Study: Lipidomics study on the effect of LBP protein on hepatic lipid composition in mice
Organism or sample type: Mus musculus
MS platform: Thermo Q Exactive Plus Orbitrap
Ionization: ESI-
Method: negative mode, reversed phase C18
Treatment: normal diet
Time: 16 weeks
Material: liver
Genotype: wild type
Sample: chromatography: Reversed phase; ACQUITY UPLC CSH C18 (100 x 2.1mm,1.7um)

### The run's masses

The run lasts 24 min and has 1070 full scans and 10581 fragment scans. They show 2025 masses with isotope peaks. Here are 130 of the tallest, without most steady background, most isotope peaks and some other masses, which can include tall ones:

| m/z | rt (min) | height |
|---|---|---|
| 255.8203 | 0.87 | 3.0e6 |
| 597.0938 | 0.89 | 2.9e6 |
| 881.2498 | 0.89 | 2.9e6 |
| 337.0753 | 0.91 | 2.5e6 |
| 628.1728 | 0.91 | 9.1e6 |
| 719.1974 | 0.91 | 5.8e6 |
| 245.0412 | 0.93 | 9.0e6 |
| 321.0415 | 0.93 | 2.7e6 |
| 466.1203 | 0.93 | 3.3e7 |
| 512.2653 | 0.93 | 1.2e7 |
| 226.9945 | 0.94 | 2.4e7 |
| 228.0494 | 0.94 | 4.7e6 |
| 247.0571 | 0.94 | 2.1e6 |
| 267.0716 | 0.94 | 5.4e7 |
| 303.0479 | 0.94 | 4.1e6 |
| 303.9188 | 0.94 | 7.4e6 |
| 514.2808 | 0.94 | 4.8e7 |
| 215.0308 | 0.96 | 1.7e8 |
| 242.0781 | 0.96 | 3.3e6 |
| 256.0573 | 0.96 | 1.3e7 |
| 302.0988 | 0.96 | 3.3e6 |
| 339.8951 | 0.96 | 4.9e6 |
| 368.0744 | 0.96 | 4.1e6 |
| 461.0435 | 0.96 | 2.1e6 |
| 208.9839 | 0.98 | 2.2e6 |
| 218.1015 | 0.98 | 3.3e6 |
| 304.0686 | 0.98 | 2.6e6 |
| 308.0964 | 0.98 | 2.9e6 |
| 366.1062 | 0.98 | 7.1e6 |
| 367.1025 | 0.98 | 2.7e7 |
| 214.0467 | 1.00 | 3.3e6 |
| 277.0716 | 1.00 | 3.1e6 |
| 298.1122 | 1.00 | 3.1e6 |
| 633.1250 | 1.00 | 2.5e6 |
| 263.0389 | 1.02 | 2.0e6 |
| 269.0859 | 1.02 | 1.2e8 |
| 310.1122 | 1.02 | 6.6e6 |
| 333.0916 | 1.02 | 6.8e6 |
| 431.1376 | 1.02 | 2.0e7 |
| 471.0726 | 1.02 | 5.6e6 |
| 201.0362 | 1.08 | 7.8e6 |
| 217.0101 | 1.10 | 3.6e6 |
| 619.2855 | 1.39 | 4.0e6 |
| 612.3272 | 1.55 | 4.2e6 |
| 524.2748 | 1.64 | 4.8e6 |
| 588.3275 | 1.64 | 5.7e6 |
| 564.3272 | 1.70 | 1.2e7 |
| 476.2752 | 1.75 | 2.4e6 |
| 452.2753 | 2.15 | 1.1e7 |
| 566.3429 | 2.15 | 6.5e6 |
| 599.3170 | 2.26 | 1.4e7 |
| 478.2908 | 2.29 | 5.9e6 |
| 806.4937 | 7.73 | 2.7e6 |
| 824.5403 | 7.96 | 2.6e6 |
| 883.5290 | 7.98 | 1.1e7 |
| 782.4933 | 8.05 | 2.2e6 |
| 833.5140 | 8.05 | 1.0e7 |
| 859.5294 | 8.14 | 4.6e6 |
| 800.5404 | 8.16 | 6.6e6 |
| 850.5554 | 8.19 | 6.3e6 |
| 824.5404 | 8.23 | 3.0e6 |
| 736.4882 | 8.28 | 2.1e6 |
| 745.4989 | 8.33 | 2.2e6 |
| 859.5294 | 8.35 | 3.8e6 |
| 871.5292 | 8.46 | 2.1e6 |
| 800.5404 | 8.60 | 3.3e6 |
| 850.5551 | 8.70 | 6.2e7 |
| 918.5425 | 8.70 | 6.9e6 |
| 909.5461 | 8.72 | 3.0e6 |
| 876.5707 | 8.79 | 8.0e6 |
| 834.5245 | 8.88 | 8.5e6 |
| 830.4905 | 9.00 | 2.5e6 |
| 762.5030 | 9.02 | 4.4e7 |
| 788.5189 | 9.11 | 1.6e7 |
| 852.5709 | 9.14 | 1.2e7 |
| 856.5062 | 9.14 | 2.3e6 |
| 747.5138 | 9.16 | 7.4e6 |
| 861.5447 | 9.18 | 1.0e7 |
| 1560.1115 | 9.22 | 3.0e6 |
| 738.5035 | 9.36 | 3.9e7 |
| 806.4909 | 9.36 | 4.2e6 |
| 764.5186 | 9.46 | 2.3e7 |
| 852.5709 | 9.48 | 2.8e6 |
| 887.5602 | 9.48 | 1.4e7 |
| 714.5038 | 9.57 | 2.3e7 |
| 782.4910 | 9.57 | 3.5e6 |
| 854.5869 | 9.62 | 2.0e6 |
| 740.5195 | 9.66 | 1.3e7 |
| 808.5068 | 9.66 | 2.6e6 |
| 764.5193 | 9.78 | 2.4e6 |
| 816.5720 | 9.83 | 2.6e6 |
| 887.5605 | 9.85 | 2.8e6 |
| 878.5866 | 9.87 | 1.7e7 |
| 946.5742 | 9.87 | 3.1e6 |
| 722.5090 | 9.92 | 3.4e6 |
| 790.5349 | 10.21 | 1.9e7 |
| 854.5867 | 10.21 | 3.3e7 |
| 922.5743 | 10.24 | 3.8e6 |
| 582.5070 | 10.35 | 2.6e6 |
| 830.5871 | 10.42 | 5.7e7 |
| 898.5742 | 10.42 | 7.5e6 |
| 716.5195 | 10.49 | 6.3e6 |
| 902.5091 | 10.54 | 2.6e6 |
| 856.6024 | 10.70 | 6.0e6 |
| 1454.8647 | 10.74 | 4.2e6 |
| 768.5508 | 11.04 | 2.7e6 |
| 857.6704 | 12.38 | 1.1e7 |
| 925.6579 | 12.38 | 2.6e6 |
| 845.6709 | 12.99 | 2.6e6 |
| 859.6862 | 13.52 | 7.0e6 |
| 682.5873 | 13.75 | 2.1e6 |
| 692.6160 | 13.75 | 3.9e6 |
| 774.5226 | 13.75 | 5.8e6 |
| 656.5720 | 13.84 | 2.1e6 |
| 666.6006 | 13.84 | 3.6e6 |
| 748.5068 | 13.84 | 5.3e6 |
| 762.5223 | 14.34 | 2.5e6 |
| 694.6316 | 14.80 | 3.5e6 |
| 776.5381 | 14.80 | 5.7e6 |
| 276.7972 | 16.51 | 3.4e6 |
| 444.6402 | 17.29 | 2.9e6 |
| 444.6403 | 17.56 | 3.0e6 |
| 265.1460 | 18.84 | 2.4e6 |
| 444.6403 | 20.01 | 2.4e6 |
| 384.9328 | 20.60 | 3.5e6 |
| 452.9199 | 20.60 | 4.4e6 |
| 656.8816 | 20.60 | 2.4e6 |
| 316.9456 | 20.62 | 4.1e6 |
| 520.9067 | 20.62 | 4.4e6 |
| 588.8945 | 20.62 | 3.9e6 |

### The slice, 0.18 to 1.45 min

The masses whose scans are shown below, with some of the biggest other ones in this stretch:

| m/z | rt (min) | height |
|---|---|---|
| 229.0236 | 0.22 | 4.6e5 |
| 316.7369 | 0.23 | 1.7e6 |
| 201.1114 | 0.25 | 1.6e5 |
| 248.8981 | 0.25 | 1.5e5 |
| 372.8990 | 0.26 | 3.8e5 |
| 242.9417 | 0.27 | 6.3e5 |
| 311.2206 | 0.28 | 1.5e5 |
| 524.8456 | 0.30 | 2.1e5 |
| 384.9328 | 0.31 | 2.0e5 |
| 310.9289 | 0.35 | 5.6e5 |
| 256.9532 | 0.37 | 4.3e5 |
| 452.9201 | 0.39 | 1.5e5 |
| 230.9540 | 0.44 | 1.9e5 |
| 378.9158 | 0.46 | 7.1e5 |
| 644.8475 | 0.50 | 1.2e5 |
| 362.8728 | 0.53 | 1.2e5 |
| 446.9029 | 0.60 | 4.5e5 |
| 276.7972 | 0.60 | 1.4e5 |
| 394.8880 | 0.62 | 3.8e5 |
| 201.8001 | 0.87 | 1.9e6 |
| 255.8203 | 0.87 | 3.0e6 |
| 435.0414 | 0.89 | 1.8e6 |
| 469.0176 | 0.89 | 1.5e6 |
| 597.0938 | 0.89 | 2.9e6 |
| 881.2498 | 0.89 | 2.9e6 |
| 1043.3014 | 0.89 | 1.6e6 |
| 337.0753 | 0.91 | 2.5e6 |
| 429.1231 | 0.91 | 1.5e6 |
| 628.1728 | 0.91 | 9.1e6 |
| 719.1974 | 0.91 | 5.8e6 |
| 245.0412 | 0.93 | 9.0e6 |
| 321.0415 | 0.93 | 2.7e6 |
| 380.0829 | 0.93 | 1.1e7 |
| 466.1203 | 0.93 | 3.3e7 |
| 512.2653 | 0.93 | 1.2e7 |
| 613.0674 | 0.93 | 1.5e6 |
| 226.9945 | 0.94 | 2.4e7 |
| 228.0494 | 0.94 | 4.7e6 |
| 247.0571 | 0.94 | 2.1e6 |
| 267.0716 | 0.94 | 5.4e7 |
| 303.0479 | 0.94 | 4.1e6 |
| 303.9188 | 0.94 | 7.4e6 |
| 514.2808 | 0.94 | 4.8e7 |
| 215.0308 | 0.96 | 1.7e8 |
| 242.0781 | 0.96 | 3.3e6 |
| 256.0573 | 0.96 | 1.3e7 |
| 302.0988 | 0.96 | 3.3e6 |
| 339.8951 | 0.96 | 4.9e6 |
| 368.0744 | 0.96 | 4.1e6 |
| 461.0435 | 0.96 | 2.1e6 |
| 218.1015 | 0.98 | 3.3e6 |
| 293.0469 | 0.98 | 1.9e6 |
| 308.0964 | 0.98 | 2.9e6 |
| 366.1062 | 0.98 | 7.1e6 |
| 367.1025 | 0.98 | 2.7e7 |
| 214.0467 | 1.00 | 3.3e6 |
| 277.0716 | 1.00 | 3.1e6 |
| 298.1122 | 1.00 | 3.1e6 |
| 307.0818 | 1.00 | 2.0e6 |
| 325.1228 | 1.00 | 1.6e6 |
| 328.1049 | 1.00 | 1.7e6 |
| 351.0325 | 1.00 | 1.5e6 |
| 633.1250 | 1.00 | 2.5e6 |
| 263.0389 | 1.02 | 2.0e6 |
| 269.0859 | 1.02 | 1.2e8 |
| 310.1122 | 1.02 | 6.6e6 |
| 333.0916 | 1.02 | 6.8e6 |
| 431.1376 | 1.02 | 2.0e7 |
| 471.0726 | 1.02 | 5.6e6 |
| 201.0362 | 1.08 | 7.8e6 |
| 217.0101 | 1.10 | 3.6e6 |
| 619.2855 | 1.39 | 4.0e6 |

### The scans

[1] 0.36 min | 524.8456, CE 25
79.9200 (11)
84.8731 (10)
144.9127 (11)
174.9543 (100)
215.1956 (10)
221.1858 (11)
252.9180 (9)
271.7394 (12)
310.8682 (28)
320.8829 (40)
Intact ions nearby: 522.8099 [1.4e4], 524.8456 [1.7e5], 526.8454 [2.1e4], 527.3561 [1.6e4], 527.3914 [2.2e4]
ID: Reads as inorganic or metal-containing ion.

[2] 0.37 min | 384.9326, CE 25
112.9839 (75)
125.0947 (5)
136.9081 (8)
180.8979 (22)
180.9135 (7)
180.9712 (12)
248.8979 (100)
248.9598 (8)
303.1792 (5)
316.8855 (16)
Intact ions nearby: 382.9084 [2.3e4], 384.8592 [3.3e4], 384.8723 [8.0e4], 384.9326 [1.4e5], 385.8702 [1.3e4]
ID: Reads as inorganic or metal-containing ion.

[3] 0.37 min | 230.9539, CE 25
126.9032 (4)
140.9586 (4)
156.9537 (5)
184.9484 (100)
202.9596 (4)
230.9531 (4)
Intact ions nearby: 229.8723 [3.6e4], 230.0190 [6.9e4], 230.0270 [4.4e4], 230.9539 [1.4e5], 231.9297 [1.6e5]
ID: Reads as inorganic or metal-containing ion.

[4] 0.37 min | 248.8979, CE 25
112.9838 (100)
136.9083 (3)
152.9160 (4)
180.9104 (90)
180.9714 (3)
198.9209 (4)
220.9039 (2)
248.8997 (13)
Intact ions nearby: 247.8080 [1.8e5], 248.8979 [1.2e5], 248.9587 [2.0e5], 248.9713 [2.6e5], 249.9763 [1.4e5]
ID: Reads as inorganic or metal-containing ion. The spectrum may be mixed.

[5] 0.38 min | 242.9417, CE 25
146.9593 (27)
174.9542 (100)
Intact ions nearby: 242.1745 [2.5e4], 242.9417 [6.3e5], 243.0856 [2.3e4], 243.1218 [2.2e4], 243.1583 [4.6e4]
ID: Reads as inorganic or metal-containing ion. A better scan would help confirm this.

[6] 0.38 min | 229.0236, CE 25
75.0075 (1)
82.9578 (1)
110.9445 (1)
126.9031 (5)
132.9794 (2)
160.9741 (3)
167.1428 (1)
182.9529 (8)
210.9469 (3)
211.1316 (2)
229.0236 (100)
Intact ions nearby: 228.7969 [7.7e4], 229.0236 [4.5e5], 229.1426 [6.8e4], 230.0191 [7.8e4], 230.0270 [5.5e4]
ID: Reads as inorganic or metal-containing ion.

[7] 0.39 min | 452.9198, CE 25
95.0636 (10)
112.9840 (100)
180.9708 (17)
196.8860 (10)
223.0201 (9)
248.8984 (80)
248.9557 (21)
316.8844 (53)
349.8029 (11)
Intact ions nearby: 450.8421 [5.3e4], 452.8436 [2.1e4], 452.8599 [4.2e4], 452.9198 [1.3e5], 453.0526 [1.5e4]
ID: Reads as inorganic or metal-containing ion.

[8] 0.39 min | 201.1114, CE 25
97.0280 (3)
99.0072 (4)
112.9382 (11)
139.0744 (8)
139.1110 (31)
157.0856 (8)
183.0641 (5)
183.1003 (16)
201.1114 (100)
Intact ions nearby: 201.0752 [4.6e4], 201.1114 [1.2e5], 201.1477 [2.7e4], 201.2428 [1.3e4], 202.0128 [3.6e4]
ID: Best ion formula, uncertain: C10H17O4-.
Peaks:
  m/z 201.1114 precursor
  m/z 183.1003 C10H15O3-
  m/z 157.0856 C8H13O3-
  m/z 139.1110 C9H15O-
  m/z 139.0744 C8H11O2-
  m/z 99.0072 C4H3O3-
  m/z 97.0280 C5H5O2-

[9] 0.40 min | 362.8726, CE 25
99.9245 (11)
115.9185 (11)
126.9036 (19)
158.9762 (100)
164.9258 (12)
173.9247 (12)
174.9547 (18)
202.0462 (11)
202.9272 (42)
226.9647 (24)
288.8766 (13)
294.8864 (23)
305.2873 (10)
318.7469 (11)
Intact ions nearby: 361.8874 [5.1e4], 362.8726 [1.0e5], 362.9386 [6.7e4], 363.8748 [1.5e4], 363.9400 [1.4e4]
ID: Reads as inorganic or metal-containing ion.

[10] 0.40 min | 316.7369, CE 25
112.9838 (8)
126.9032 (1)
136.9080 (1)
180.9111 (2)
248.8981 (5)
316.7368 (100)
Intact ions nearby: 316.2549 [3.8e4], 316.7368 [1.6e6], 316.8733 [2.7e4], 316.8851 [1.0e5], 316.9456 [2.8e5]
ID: Reads as inorganic or metal-containing ion.

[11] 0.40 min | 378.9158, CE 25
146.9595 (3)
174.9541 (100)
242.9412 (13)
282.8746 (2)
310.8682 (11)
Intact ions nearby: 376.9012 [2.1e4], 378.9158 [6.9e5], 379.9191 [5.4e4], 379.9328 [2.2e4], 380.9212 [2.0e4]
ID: Reads as inorganic or metal-containing ion.

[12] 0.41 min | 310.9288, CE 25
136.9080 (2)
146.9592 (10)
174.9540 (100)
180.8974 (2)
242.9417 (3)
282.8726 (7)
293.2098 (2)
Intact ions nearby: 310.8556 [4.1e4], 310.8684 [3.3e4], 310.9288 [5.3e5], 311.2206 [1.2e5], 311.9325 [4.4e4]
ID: Reads as inorganic or metal-containing ion.

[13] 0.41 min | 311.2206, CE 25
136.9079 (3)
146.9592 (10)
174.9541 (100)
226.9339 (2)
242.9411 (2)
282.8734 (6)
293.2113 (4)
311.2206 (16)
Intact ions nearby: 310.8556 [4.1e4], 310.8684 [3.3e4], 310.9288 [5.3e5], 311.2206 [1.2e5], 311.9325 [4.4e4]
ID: Best ion formula, uncertain: C18H31O4-. A better scan would help confirm this. Some main peaks are unassigned, so the spectrum may be mixed. The spectrum may be mixed.

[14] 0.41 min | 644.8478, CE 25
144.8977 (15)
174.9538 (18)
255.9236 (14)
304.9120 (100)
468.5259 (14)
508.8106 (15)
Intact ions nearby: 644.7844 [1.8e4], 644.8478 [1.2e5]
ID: Reads as inorganic or metal-containing ion.

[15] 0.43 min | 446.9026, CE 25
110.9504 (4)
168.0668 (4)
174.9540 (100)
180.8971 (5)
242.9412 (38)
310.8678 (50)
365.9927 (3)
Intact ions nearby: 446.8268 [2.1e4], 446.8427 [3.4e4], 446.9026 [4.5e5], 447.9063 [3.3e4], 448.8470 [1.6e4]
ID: Reads as inorganic or metal-containing ion.

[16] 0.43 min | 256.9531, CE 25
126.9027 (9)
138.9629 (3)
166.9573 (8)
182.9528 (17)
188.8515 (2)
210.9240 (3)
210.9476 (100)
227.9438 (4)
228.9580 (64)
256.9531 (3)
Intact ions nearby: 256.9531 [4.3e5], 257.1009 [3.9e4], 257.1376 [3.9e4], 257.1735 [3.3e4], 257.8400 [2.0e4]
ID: Reads as inorganic or metal-containing ion.

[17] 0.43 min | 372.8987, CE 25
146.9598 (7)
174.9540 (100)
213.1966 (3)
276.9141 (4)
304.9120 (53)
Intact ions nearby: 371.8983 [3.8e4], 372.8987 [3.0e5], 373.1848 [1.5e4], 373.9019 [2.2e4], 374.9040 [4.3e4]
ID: Reads as inorganic or metal-containing ion.

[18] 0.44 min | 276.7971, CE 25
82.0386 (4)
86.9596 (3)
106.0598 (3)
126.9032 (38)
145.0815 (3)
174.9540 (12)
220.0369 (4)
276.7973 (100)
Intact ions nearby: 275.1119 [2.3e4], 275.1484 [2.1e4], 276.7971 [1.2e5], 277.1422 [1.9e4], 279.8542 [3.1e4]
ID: Reads as inorganic or metal-containing ion.

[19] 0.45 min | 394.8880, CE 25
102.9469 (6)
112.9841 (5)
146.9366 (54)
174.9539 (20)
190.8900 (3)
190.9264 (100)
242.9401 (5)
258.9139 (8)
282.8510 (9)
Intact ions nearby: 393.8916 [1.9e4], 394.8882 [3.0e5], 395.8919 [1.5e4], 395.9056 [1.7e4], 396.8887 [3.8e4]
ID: Reads as inorganic or metal-containing ion.

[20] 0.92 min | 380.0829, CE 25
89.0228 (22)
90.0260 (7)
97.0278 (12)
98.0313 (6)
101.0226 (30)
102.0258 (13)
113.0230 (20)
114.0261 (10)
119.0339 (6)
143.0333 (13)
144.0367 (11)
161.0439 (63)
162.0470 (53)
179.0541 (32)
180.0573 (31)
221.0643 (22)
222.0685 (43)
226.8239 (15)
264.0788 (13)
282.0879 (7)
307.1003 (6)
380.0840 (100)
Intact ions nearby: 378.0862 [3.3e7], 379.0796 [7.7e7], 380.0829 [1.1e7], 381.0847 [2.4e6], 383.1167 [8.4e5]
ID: No confident formula. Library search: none.

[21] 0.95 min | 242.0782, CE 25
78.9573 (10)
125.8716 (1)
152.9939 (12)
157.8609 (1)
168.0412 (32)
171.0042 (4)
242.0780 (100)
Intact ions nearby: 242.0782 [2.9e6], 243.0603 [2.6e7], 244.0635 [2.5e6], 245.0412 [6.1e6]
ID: Ion formula C7H17NO6P-; adduct and structure open.
Peaks:
  m/z 242.0780 precursor
  m/z 171.0042 C3H8O6P-
  m/z 168.0412 C4H11NO4P-
  m/z 152.9939 C3H6O5P-

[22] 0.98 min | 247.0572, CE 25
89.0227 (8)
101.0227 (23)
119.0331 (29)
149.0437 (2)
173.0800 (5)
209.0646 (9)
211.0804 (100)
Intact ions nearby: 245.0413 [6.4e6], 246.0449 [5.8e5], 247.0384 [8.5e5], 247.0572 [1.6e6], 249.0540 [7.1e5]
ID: Tentatively Perseitol, OCC(O)C(O)C(O)C(O)C(O)CO (C7H16O7, [M+Cl]-).
Peaks:
  m/z 211.0804 C7H15O7-
  m/z 119.0331 C4H7O4-
  m/z 101.0227 C4H5O3-
Structure candidates for C7H16O7 [M+Cl]-, most likely first:
  Perseitol, OCC(O)C(O)C(O)C(O)C(O)CO, p=0.61
  none of these, p=0.39

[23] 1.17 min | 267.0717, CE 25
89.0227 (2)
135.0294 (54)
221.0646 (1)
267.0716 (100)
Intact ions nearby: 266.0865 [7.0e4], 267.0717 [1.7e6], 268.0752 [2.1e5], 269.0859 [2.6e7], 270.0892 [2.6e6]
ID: Best ion formula, uncertain: C10H11N4O5-.

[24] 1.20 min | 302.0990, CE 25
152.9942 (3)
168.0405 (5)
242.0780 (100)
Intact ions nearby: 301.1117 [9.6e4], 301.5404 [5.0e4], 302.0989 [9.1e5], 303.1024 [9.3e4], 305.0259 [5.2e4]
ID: [M+HCOO]- of C8H20NO6P, probably Glycero-3-phosphocholine, C[N+](C)(C)CCOP(=O)([O-])OCC(O)CO.
Peaks:
  m/z 242.0780 C7H17NO6P- from *[N+](C)(C)CCOP(=O)([O-])OCC(O)CO
Structure candidates for C8H20NO6P [M+HCOO]-, most likely first:
  Glycero-3-phosphocholine, C[N+](C)(C)CCOP(=O)([O-])OCC(O)CO, p=0.74
  none of these, p=0.26

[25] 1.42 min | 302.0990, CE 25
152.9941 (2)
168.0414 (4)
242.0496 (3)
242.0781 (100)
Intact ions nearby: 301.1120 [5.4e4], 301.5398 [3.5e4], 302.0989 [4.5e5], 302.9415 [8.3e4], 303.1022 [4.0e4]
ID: [M+HCOO]- of C8H20NO6P, probably Glycero-3-phosphocholine, C[N+](C)(C)CCOP(=O)([O-])OCC(O)CO.
Peaks:
  m/z 242.0781 C7H17NO6P- from *[N+](C)(C)CCOP(=O)([O-])OCC(O)CO
  m/z 168.0414 C4H11NO4P-
Structure candidates for C8H20NO6P [M+HCOO]-, most likely first:
  Glycero-3-phosphocholine, C[N+](C)(C)CCOP(=O)([O-])OCC(O)CO, p=0.74
  none of these, p=0.26

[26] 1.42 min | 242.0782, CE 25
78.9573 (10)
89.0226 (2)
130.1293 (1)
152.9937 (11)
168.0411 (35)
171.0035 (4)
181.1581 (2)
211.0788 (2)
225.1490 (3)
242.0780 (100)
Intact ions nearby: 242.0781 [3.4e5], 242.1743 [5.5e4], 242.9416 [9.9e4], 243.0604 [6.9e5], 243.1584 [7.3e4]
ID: This mass peaks at the same time as that of scan 24, whose fragments include this mass, so it may be a piece broken off in the ion source. From this scan alone: Ion formula C7H17NO6P-; adduct and structure open. A better scan would help confirm this.
Peaks:
  m/z 242.0780 precursor
  m/z 168.0411 C4H11NO4P-
  m/z 152.9937 C3H6O5P-

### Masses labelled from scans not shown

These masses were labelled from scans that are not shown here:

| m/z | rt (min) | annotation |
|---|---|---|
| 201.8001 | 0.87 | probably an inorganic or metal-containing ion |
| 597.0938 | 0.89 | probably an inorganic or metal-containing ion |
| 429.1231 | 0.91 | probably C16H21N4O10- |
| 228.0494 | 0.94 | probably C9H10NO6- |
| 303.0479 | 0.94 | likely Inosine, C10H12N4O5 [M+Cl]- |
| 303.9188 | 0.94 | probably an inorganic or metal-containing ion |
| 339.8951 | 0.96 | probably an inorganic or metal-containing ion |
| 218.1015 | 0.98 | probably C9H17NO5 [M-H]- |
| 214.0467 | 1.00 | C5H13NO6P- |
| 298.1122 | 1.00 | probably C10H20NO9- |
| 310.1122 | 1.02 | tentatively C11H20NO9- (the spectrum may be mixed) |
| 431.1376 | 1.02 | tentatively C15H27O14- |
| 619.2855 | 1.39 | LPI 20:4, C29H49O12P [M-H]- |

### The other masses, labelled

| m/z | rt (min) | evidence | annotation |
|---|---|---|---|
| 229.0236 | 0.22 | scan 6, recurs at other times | probably an inorganic or metal-containing ion (perhaps background, or a peak's tail) |
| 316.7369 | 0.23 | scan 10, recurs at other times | probably an inorganic or metal-containing ion (perhaps background, or a peak's tail) |
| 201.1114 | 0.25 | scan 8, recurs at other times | tentatively C10H17O4- (perhaps background, or a peak's tail) |
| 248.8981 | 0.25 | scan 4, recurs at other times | probably an inorganic or metal-containing ion (perhaps background, or a peak's tail) |
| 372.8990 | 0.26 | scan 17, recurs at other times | probably an inorganic or metal-containing ion (perhaps background, or a peak's tail) |
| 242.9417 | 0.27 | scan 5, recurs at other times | probably an inorganic or metal-containing ion (perhaps background, or a peak's tail) |
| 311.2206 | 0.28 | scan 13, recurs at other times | tentatively C18H31O4- (the spectrum may be mixed) (perhaps background, or a peak's tail) |
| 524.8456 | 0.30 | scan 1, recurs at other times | probably an inorganic or metal-containing ion (perhaps background, or a peak's tail) |
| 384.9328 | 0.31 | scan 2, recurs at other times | probably an inorganic or metal-containing ion (perhaps background, or a peak's tail) |
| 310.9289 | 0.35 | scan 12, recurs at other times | probably an inorganic or metal-containing ion (perhaps background, or a peak's tail) |
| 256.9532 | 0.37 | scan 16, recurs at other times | probably an inorganic or metal-containing ion (perhaps background, or a peak's tail) |
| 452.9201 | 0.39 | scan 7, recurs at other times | probably an inorganic or metal-containing ion (perhaps background, or a peak's tail) |
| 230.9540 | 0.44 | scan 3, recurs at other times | probably an inorganic or metal-containing ion (perhaps background, or a peak's tail) |
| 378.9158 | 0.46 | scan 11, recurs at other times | probably an inorganic or metal-containing ion (perhaps background, or a peak's tail) |
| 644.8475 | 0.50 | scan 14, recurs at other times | probably an inorganic or metal-containing ion (perhaps background, or a peak's tail) |
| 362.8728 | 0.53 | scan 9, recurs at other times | probably an inorganic or metal-containing ion (perhaps background, or a peak's tail) |
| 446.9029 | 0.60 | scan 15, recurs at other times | probably an inorganic or metal-containing ion (perhaps background, or a peak's tail) |
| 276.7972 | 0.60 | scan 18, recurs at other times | probably an inorganic or metal-containing ion (perhaps background, or a peak's tail) |
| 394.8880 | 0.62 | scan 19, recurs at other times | probably an inorganic or metal-containing ion (perhaps background, or a peak's tail) |
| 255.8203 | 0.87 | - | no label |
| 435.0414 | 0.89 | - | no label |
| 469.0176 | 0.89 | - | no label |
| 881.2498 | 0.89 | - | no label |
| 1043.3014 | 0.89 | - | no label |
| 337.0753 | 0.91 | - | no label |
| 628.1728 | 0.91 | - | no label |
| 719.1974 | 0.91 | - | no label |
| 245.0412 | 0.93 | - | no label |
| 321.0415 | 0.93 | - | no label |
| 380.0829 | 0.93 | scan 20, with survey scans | probably an isotope peak of 377.0829 |
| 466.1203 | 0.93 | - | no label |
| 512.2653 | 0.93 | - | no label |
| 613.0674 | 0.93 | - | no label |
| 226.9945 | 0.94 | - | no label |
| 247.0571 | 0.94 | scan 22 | tentatively Perseitol, C7H16O7 [M+Cl]- |
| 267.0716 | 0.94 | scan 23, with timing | probably [M-H]- of the molecule that gives 303.0479 (likely Inosine) |
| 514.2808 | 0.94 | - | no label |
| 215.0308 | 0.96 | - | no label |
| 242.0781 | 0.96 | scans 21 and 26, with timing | C7H17NO6P-, probably an in-source fragment of the molecule that gives 302.0988 (likely Glycero-3-phosphocholine) |
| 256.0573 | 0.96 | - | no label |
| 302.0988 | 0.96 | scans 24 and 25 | likely Glycero-3-phosphocholine, C8H20NO6P [M+HCOO]- |
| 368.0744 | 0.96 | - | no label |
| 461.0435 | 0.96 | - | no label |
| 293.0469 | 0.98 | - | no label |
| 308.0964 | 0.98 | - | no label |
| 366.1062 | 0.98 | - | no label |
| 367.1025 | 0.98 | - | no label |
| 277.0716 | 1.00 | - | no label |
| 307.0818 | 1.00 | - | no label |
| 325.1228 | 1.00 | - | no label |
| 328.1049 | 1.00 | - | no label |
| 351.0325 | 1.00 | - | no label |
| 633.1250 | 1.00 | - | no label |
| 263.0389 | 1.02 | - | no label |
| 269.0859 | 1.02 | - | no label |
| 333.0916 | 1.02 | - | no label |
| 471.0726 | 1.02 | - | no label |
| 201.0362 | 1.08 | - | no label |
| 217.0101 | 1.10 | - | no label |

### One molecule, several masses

- At 0.94 min, 2 masses probably come from one molecule, likely Inosine (C10H12N4O5): 303.0479 [M+Cl]- and 267.0716 [M-H]-.
- At 0.96 min, 2 masses probably come from one molecule, likely Glycero-3-phosphocholine (C8H20NO6P): 302.0988 [M+HCOO]- and 242.0781 fragment.